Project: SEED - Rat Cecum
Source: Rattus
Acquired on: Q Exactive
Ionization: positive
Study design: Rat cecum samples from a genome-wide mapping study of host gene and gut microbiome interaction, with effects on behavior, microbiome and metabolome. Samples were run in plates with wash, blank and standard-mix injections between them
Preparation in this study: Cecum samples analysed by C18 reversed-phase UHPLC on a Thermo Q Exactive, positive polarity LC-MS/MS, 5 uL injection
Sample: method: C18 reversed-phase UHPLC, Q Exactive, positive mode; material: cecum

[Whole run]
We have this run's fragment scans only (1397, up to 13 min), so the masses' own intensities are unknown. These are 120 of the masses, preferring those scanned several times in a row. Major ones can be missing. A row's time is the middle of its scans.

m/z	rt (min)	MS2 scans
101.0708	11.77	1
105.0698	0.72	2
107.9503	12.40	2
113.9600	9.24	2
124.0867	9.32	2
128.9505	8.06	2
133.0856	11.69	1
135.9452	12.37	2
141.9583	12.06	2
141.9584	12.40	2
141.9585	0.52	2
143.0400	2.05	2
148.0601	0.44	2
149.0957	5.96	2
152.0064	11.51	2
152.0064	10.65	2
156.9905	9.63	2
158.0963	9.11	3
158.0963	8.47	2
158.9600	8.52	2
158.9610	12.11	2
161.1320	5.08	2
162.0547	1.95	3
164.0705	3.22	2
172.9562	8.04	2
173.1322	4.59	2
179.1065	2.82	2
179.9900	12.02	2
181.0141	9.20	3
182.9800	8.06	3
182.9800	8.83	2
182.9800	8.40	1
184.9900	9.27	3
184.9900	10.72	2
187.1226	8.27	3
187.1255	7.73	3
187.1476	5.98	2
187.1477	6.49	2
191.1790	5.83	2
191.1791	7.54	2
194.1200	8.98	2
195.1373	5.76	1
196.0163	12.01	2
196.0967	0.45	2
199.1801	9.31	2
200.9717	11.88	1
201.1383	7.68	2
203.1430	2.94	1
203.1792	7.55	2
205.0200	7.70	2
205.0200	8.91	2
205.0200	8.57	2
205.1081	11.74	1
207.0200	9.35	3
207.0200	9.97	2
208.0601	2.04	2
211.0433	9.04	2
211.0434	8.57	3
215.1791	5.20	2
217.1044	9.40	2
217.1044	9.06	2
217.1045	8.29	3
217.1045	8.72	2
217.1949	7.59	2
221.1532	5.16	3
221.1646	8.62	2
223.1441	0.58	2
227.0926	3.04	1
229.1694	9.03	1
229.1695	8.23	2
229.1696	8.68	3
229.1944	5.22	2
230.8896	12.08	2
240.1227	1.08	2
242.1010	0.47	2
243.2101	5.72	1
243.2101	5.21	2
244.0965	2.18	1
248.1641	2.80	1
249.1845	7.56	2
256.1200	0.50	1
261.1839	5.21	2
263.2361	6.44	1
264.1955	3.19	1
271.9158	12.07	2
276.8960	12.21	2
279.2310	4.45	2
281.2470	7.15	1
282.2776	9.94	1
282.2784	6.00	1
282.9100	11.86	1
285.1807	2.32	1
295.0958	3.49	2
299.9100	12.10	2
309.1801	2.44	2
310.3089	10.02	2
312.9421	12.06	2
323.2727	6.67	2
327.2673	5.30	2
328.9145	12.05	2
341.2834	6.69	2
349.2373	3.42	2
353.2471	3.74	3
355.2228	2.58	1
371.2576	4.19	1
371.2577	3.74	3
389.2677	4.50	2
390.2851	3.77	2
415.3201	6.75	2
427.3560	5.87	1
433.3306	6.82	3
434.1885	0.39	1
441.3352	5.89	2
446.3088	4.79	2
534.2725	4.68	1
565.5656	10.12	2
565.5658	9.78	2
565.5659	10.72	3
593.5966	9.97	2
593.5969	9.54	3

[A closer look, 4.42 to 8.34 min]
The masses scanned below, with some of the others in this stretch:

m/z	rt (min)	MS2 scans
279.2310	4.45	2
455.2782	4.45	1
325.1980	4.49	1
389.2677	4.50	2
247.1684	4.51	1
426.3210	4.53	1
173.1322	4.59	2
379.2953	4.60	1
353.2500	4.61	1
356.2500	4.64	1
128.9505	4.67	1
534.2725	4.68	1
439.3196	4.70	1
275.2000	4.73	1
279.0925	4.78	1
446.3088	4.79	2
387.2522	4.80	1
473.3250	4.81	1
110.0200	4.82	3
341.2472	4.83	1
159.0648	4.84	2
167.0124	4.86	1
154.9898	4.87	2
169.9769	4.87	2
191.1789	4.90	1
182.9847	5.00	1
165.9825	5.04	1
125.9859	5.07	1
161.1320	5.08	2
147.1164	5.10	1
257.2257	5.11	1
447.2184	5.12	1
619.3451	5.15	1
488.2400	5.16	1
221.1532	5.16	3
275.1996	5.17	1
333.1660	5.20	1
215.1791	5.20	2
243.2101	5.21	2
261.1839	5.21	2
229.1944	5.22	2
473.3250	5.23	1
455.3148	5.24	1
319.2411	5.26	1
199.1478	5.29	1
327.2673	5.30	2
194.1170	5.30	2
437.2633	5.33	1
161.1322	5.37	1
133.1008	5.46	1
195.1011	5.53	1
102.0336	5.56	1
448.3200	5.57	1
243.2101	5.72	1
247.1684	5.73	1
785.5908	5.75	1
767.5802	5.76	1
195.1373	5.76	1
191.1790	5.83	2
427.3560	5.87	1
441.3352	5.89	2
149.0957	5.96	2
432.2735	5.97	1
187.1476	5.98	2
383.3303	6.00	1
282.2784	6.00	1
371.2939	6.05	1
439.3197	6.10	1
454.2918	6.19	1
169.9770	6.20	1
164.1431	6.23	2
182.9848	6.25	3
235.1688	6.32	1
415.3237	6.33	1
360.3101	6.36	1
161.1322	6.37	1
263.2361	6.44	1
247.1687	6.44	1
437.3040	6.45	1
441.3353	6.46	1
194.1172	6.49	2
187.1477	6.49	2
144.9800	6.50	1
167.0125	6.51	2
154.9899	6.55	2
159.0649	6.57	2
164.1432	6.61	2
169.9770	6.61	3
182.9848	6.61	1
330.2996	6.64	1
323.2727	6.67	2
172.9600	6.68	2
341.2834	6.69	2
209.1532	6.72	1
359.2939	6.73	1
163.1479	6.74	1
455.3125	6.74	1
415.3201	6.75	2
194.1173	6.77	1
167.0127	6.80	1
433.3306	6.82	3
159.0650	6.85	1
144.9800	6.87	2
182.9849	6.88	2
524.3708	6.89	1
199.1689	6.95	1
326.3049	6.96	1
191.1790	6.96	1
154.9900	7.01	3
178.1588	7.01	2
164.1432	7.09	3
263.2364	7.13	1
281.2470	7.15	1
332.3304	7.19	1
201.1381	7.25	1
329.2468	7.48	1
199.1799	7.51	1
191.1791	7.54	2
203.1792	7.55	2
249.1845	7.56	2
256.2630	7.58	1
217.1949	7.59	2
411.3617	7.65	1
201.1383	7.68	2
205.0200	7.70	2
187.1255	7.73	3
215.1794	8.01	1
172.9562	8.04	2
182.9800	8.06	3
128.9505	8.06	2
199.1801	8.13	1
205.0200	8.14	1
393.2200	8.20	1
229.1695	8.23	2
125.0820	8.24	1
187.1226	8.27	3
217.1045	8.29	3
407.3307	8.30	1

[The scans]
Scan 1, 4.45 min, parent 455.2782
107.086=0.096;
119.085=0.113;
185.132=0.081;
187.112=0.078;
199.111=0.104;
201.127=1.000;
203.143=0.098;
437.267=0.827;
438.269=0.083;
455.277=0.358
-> Ion formula C28H39O5+; adduct and structure open.
Fragment ions: m/z 455.277 precursor | m/z 437.267 C28H37O4+ loss of H2O | m/z 203.143 C14H19O+ | m/z 201.127 C14H17O+ | m/z 199.111 C14H15O+ | m/z 187.112 C13H15O+ | m/z 185.132 C14H17+ | m/z 119.085 C9H11+ | m/z 107.086 C8H11+

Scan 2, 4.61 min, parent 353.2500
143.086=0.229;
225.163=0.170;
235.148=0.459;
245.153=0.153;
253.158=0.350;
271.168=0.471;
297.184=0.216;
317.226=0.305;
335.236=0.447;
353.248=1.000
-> Fragments with one fitting formula: 143.086 C11H11+. Formula: undetermined. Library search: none.

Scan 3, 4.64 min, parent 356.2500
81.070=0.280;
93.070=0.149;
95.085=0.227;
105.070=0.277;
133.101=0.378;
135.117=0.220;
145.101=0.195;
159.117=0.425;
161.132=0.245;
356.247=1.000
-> Tentative composition C20H35O5+. The selected precursor is its M+1 isotope peak.

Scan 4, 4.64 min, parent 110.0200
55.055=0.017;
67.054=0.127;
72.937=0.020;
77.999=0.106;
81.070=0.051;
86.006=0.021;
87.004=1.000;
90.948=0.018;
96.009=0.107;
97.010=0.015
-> Formula: undetermined. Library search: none.

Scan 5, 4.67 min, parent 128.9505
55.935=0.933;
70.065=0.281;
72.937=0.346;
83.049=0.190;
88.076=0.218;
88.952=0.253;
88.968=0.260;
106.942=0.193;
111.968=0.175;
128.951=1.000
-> Reads as inorganic or metal-containing ion.

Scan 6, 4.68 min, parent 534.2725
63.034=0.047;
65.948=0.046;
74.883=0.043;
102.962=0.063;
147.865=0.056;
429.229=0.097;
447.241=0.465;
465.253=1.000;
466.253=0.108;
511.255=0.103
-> Formula candidates: C25H44NO9S+, score 0.09. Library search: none.

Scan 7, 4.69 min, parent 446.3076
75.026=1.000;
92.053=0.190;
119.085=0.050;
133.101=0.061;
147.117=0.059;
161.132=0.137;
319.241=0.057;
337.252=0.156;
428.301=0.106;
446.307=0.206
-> Tentative composition C27H44NO2S+.
Fragment ions: m/z 446.307 precursor | m/z 337.252 C24H33O+ | m/z 319.241 C24H31+ | m/z 161.132 C12H17+ | m/z 147.117 C11H15+ | m/z 133.101 C10H13+ | m/z 119.085 C9H11+ | m/z 92.053 C3H10NS+ | m/z 75.026 C3H7S+
Chance of each structure: 0.17 CSCCNC(=O)CCC(C)C1CCC2C3C(O)C(O)C4CC(O)CCC4(C)C3CCC12C as [M+H-2H2O]+ | 0.06 CSCCNC(=O)CCC(C)C1CCC2C3C(O)CC4CC(=O)CCC4(C)C3CCC12C as [M+H-H2O]+ (in silico) | 0.77 other

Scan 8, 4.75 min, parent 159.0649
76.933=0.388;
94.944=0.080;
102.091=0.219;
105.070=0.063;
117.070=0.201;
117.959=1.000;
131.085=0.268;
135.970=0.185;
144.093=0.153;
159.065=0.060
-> Reads as inorganic or metal-containing ion. This scan alone may not settle the call.

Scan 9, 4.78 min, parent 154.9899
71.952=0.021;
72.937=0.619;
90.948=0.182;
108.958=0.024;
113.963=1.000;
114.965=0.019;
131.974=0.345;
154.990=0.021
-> Reads as inorganic or metal-containing ion.

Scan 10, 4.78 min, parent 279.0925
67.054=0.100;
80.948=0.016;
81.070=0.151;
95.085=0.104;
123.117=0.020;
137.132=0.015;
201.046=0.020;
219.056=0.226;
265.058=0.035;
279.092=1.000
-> Ion formula C18H16OP+; adduct and structure open.

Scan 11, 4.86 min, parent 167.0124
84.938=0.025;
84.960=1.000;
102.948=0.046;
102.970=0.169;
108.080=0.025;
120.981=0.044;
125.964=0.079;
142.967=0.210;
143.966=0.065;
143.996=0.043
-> Reads as inorganic or metal-containing ion.

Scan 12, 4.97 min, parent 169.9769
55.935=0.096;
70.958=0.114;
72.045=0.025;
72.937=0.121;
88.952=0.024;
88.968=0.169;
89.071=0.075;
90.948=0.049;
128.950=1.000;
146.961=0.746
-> Reads as inorganic or metal-containing ion.

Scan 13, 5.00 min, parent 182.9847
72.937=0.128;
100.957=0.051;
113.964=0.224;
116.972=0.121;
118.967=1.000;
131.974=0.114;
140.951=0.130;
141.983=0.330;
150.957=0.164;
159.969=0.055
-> Reads as inorganic or metal-containing ion.

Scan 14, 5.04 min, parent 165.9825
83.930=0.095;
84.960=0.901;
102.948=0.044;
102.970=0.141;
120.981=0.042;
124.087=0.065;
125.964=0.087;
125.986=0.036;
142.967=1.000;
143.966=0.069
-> Reads as inorganic or metal-containing ion.

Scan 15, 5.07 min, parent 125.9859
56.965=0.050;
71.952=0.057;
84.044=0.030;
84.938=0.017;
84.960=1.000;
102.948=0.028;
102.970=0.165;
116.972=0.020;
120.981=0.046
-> Likely calcium adduct ion: CaC3H4NO2+.

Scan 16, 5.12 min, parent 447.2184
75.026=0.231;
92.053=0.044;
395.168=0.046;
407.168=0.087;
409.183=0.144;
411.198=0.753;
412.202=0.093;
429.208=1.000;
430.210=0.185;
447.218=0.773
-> Mass differences fit H2O to 429.208, 2 H2O to 411.198. Formula candidates: C25H35O5S+, score 0.26. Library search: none.

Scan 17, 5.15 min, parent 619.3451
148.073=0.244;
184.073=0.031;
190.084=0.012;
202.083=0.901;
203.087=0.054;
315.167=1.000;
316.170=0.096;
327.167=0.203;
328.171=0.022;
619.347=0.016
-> Likely Stercobilinogen, CCC1C(=O)NC(Cc2[nH]c(Cc3[nH]c(CC4NC(=O)C(C)C4CC)c(C)c3CCC(=O)O)c(CCC(=O)O)c2C)C1C (C33H48N4O6, [M+Na]+).
Fragment ions: m/z 619.347 precursor | m/z 202.083 C10H13NNaO2+ | m/z 148.073 C7H11NNaO+
Chance of each structure for C33H48N4O6 [M+Na]+: 0.77 Stercobilinogen, CCC1C(=O)NC(Cc2[nH]c(Cc3[nH]c(CC4NC(=O)C(C)C4CC)c(C)c3CCC(=O)O)c(CCC(=O)O)c2C)C1C | 0.23 other

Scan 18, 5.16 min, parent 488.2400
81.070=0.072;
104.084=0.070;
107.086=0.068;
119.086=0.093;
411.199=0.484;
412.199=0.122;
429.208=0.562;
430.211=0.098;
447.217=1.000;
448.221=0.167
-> Fragments with one fitting formula: 119.086 C9H11+, 107.086 C8H11+, 81.070 C6H9+. Formula: undetermined. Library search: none.

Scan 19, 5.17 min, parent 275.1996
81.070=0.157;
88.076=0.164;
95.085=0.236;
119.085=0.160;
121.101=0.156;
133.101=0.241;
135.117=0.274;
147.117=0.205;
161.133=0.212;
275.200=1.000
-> Fragments with one fitting formula: 161.133 C12H17+, 147.117 C11H15+, 135.117 C10H15+, 133.101 C10H13+, 121.101 C9H13+, 119.085 C9H11+, 95.085 C7H11+, 81.070 C6H9+. Formula: undetermined. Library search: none.

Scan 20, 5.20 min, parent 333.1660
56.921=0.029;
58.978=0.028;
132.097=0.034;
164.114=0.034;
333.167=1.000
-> Tentative composition C17H26NaO5+. This scan alone may not settle the call.

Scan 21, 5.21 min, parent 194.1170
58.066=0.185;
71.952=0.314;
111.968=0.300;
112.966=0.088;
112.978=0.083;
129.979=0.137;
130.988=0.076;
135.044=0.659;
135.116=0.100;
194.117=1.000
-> Ion C11H16NO2+, likely [M]+ of C11H16NO2; structure open.
Fragment ions: m/z 194.117 precursor | m/z 135.116 C10H15+ loss of CHNO2 | m/z 135.044 C8H7O2+ loss of C3H9N | m/z 58.066 C3H8N+
Chance of each structure for C11H16NO2 [M]+: 0.53 (4-carboxyphenyl)methyl-trimethylazanium, C[N+](C)(C)Cc1ccc(C(=O)O)cc1 | 0.47 other

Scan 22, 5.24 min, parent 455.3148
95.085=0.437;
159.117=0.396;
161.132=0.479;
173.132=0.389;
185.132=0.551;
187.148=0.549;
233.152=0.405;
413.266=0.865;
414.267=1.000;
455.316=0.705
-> Ion formula C29H43O4+; adduct and structure open.
Fragment ions: m/z 455.316 precursor | m/z 233.152 C15H21O2+ | m/z 187.148 C14H19+ | m/z 185.132 C14H17+ | m/z 173.132 C13H17+ | m/z 161.132 C12H17+ | m/z 159.117 C12H15+ | m/z 95.085 C7H11+

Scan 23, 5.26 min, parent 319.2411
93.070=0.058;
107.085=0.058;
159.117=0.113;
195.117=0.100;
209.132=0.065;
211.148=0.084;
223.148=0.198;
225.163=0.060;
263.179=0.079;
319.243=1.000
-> Tentative composition C24H31+.
Fragment ions: m/z 319.243 precursor | m/z 263.179 C20H23+ loss of C4H8 | m/z 225.163 C17H21+ loss of C7H10 | m/z 223.148 C17H19+ loss of C7H12 | m/z 211.148 C16H19+ | m/z 209.132 C16H17+ | m/z 195.117 C15H15+ | m/z 159.117 C12H15+ | m/z 107.085 C8H11+ | m/z 93.070 C7H9+

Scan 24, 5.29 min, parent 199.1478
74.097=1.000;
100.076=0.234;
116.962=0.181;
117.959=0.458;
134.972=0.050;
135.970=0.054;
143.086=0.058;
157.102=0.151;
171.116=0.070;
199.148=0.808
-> Ion formula C15H19+; adduct and structure open. This scan alone may not settle the call. Some main peaks are unassigned, so the spectrum may be mixed.

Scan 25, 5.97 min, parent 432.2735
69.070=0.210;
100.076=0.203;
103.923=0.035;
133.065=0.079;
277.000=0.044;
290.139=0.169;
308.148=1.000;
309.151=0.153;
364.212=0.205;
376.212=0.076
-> Tentative composition C25H38NO5+.
Fragment ions: m/z 376.212 C21H30NO5+ loss of C4H8 | m/z 364.212 C20H30NO5+ loss of C5H8 | m/z 308.148 C16H22NO5+ | m/z 290.139 C16H20NO4+ | m/z 133.065 C9H9O+ | m/z 100.076 C5H10NO+ | m/z 69.070 C5H9+

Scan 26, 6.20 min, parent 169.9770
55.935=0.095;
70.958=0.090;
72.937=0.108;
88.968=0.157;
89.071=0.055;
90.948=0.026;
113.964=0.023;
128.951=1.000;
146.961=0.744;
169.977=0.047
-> Reads as inorganic or metal-containing ion.

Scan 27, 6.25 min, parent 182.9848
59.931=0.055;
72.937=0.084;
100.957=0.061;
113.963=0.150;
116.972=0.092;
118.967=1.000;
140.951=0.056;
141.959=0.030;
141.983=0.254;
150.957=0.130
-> Reads as inorganic or metal-containing ion.

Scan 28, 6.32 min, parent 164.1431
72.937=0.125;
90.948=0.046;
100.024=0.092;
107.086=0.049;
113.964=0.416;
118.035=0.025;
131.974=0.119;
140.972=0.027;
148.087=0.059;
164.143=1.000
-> Reads as inorganic or metal-containing ion. This scan alone may not settle the call.

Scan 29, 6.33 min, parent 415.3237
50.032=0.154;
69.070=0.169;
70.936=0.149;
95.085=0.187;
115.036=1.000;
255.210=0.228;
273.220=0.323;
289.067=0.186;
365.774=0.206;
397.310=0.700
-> Fragments with one fitting formula: 95.085 C7H11+, 69.070 C5H9+. Formula: undetermined. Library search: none.

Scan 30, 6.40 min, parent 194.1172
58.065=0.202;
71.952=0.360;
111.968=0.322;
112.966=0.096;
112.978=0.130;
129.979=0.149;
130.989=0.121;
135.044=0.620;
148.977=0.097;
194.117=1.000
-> Ion C11H16NO2+, likely [M]+ of C11H16NO2; structure open.

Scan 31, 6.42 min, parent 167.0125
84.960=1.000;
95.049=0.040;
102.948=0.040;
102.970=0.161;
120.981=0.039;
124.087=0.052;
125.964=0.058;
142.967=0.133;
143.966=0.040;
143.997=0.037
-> Reads as inorganic or metal-containing ion.

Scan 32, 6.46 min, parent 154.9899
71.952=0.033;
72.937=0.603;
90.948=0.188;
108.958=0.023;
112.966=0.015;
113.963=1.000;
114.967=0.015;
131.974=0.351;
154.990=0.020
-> Reads as inorganic or metal-containing ion.

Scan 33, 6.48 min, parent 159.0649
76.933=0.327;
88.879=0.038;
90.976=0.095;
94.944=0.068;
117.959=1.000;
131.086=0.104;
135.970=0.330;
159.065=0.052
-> Reads as inorganic or metal-containing ion.

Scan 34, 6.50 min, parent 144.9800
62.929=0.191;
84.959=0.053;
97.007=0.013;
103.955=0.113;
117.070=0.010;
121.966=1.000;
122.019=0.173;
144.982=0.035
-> Reads as inorganic or metal-containing ion.

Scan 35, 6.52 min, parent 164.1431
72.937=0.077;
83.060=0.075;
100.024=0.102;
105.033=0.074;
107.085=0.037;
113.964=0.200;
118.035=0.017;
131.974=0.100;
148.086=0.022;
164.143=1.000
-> Reads as inorganic or metal-containing ion. This scan alone may not settle the call.

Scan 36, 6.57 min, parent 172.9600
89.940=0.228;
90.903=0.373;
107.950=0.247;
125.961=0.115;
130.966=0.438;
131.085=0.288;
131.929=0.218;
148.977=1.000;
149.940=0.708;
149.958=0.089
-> Reads as inorganic or metal-containing ion.

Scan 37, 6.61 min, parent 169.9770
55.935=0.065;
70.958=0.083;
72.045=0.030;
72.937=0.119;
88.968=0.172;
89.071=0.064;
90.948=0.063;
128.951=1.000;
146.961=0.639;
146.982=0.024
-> Reads as inorganic or metal-containing ion.

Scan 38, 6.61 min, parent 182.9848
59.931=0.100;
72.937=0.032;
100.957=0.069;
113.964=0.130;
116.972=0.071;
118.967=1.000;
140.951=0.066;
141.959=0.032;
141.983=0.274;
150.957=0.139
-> Reads as inorganic or metal-containing ion.

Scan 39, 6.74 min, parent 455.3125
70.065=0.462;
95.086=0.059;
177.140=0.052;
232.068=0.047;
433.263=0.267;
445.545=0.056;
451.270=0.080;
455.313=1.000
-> Fragments with one fitting formula: 95.086 C7H11+, 70.065 C4H8N+. Formula: undetermined. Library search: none.

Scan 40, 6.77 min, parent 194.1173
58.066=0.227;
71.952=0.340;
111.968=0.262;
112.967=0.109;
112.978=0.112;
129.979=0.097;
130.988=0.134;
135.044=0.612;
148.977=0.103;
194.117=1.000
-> Ion C11H16NO2+, likely [M]+ of C11H16NO2; structure open.

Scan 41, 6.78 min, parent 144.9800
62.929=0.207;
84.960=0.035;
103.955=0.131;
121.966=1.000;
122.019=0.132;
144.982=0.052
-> Reads as inorganic or metal-containing ion. This scan alone may not settle the call.

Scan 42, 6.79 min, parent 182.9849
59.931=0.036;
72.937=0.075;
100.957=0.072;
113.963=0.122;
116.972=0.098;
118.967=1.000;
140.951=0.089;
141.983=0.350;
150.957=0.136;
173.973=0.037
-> Reads as inorganic or metal-containing ion.

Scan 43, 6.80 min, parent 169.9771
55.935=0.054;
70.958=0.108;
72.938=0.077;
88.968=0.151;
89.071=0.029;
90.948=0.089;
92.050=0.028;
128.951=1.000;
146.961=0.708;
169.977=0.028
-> Reads as inorganic or metal-containing ion.

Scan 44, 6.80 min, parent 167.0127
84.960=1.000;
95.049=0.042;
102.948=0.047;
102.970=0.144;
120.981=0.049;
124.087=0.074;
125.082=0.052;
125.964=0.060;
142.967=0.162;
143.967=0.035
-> Reads as inorganic or metal-containing ion.

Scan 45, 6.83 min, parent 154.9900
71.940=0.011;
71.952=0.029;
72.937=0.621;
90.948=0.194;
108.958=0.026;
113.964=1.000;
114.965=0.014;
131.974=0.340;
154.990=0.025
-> Reads as inorganic or metal-containing ion.

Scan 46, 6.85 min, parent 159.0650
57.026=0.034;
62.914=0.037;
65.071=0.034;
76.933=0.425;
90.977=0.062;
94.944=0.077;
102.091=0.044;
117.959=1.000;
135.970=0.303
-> Reads as inorganic or metal-containing ion.

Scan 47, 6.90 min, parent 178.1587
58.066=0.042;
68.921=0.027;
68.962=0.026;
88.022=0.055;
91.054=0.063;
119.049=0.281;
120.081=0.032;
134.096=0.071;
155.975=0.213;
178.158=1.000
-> Tentative composition C12H20N+.

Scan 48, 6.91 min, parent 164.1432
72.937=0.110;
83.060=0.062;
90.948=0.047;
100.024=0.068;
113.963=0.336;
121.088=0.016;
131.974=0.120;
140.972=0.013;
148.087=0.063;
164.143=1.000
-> Reads as inorganic or metal-containing ion. This scan alone may not settle the call.

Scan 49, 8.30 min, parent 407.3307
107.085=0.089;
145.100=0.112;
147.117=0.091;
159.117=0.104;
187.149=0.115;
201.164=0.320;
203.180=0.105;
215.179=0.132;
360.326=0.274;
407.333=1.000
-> Fragments with one fitting formula: 159.117 C12H15+, 147.117 C11H15+, 107.085 C8H11+. Formula: undetermined. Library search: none.

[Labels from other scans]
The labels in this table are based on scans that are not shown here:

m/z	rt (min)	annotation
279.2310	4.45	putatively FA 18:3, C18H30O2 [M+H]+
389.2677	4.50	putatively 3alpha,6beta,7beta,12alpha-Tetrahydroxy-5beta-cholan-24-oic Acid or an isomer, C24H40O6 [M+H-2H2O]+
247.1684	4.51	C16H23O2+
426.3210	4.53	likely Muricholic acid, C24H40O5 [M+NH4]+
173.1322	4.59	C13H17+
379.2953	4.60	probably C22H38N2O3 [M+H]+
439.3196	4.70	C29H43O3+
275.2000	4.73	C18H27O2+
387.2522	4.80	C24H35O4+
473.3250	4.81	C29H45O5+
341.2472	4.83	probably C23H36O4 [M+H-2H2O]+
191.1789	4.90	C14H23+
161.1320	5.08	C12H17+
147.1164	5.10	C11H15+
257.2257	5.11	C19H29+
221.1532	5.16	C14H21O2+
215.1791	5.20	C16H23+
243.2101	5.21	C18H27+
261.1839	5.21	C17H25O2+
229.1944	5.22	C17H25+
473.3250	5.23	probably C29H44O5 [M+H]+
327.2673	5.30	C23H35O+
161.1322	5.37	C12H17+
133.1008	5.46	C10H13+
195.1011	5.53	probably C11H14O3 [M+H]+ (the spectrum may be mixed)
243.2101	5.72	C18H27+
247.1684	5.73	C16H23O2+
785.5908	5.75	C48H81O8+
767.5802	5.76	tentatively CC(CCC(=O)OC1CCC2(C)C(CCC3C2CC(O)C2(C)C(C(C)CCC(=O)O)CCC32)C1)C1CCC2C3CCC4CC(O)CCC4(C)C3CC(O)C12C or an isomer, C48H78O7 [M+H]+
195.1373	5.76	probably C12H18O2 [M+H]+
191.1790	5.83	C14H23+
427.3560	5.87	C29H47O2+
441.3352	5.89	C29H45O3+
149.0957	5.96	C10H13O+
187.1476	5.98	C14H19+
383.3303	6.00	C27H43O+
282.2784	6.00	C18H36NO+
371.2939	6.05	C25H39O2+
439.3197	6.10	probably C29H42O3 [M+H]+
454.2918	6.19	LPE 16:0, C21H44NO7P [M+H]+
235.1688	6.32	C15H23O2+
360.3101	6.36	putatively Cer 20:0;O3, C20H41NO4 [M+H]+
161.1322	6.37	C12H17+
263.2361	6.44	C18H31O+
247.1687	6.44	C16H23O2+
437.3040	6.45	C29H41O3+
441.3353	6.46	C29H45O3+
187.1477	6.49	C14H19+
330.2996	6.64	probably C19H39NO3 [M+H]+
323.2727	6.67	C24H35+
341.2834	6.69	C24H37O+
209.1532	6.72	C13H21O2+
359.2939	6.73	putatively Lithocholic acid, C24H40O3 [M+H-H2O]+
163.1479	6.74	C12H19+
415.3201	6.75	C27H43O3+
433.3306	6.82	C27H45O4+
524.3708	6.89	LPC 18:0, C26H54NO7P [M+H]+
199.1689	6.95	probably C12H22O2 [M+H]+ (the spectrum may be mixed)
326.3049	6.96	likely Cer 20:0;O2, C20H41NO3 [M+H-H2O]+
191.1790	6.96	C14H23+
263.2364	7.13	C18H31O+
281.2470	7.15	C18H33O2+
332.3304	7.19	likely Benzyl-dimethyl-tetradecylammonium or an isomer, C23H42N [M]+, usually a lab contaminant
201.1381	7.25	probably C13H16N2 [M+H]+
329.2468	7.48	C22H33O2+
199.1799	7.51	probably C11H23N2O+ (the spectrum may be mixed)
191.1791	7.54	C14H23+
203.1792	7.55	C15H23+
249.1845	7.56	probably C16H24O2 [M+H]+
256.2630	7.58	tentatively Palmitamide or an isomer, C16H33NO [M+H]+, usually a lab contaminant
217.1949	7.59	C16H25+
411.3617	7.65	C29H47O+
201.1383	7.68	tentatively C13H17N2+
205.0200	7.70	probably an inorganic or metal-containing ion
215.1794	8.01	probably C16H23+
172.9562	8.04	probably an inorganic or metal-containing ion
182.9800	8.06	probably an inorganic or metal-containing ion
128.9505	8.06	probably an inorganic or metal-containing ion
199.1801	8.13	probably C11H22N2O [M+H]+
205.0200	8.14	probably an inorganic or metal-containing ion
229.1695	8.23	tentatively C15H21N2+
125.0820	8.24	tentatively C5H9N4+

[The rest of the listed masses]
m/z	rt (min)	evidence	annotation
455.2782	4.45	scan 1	C28H39O5+
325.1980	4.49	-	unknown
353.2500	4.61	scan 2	unknown
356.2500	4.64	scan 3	perhaps an isotope peak of C20H35O5+
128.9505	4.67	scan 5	probably an inorganic or metal-containing ion
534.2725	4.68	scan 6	unknown
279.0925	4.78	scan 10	probably C18H16OP+
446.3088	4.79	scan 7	tentatively C27H44NO2S+
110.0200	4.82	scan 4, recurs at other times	unknown (perhaps background, or a peak's tail)
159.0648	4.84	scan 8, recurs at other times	probably an inorganic or metal-containing ion (perhaps background, or a peak's tail)
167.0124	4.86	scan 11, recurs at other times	probably an inorganic or metal-containing ion (perhaps background, or a peak's tail)
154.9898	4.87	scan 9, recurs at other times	probably an inorganic or metal-containing ion (perhaps background, or a peak's tail)
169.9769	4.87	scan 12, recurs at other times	probably an inorganic or metal-containing ion (perhaps background, or a peak's tail)
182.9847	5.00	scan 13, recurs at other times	probably an inorganic or metal-containing ion (perhaps background, or a peak's tail)
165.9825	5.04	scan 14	probably an inorganic or metal-containing ion
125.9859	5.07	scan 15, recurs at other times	probably a calcium adduct ion (perhaps background, or a peak's tail)
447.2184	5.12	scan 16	unknown
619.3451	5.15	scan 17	likely Stercobilinogen, C33H48N4O6 [M+Na]+
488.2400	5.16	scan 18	unknown
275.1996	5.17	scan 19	unknown
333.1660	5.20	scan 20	tentatively C17H26NaO5+
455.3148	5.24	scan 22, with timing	probably [M+H-H2O]+ of the molecule that gives 473.3250 (C29H44O5)
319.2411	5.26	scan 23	tentatively C24H31+
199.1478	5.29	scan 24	probably C15H19+ (the spectrum may be mixed)
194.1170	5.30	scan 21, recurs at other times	probably C11H16NO2 [M]+ (perhaps background, or a peak's tail)
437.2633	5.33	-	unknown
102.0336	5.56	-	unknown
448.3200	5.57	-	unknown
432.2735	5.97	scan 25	tentatively C25H38NO5+
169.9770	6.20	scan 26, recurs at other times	probably an inorganic or metal-containing ion (perhaps background, or a peak's tail)
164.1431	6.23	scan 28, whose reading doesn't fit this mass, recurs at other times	unknown (perhaps background, or a peak's tail)
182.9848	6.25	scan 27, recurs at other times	probably an inorganic or metal-containing ion (perhaps background, or a peak's tail)
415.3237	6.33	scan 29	unknown
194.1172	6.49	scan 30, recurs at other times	probably C11H16NO2 [M]+ (perhaps background, or a peak's tail)
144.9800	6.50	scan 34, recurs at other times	probably an inorganic or metal-containing ion (perhaps background, or a peak's tail)
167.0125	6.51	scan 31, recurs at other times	probably an inorganic or metal-containing ion (perhaps background, or a peak's tail)
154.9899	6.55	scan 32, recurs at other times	probably an inorganic or metal-containing ion (perhaps background, or a peak's tail)
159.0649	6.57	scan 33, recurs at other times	probably an inorganic or metal-containing ion (perhaps background, or a peak's tail)
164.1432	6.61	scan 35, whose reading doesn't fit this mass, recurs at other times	unknown (perhaps background, or a peak's tail)
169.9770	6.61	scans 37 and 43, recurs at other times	probably an inorganic or metal-containing ion (perhaps background, or a peak's tail)
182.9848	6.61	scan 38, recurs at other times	probably an inorganic or metal-containing ion (perhaps background, or a peak's tail)
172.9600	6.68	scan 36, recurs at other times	probably an inorganic or metal-containing ion (perhaps background, or a peak's tail)
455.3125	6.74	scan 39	unknown
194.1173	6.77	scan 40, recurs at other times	probably C11H16NO2 [M]+ (perhaps background, or a peak's tail)
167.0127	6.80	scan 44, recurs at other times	probably an inorganic or metal-containing ion (perhaps background, or a peak's tail)
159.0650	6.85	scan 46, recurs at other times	probably an inorganic or metal-containing ion (perhaps background, or a peak's tail)
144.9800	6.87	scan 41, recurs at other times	probably an inorganic or metal-containing ion (perhaps background, or a peak's tail)
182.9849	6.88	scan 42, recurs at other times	probably an inorganic or metal-containing ion (perhaps background, or a peak's tail)
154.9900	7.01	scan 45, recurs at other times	probably an inorganic or metal-containing ion (perhaps background, or a peak's tail)
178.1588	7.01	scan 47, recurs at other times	tentatively C12H20N+ (perhaps background, or a peak's tail)
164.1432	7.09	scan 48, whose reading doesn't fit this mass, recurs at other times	unknown (perhaps background, or a peak's tail)
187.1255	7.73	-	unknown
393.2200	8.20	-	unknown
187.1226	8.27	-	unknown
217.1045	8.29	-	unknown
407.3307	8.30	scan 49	unknown

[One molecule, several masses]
- At 5.23 min, 2 masses probably come from one molecule, C29H44O5: 473.3250 [M+H]+ and 455.3148 [M+H-H2O]+.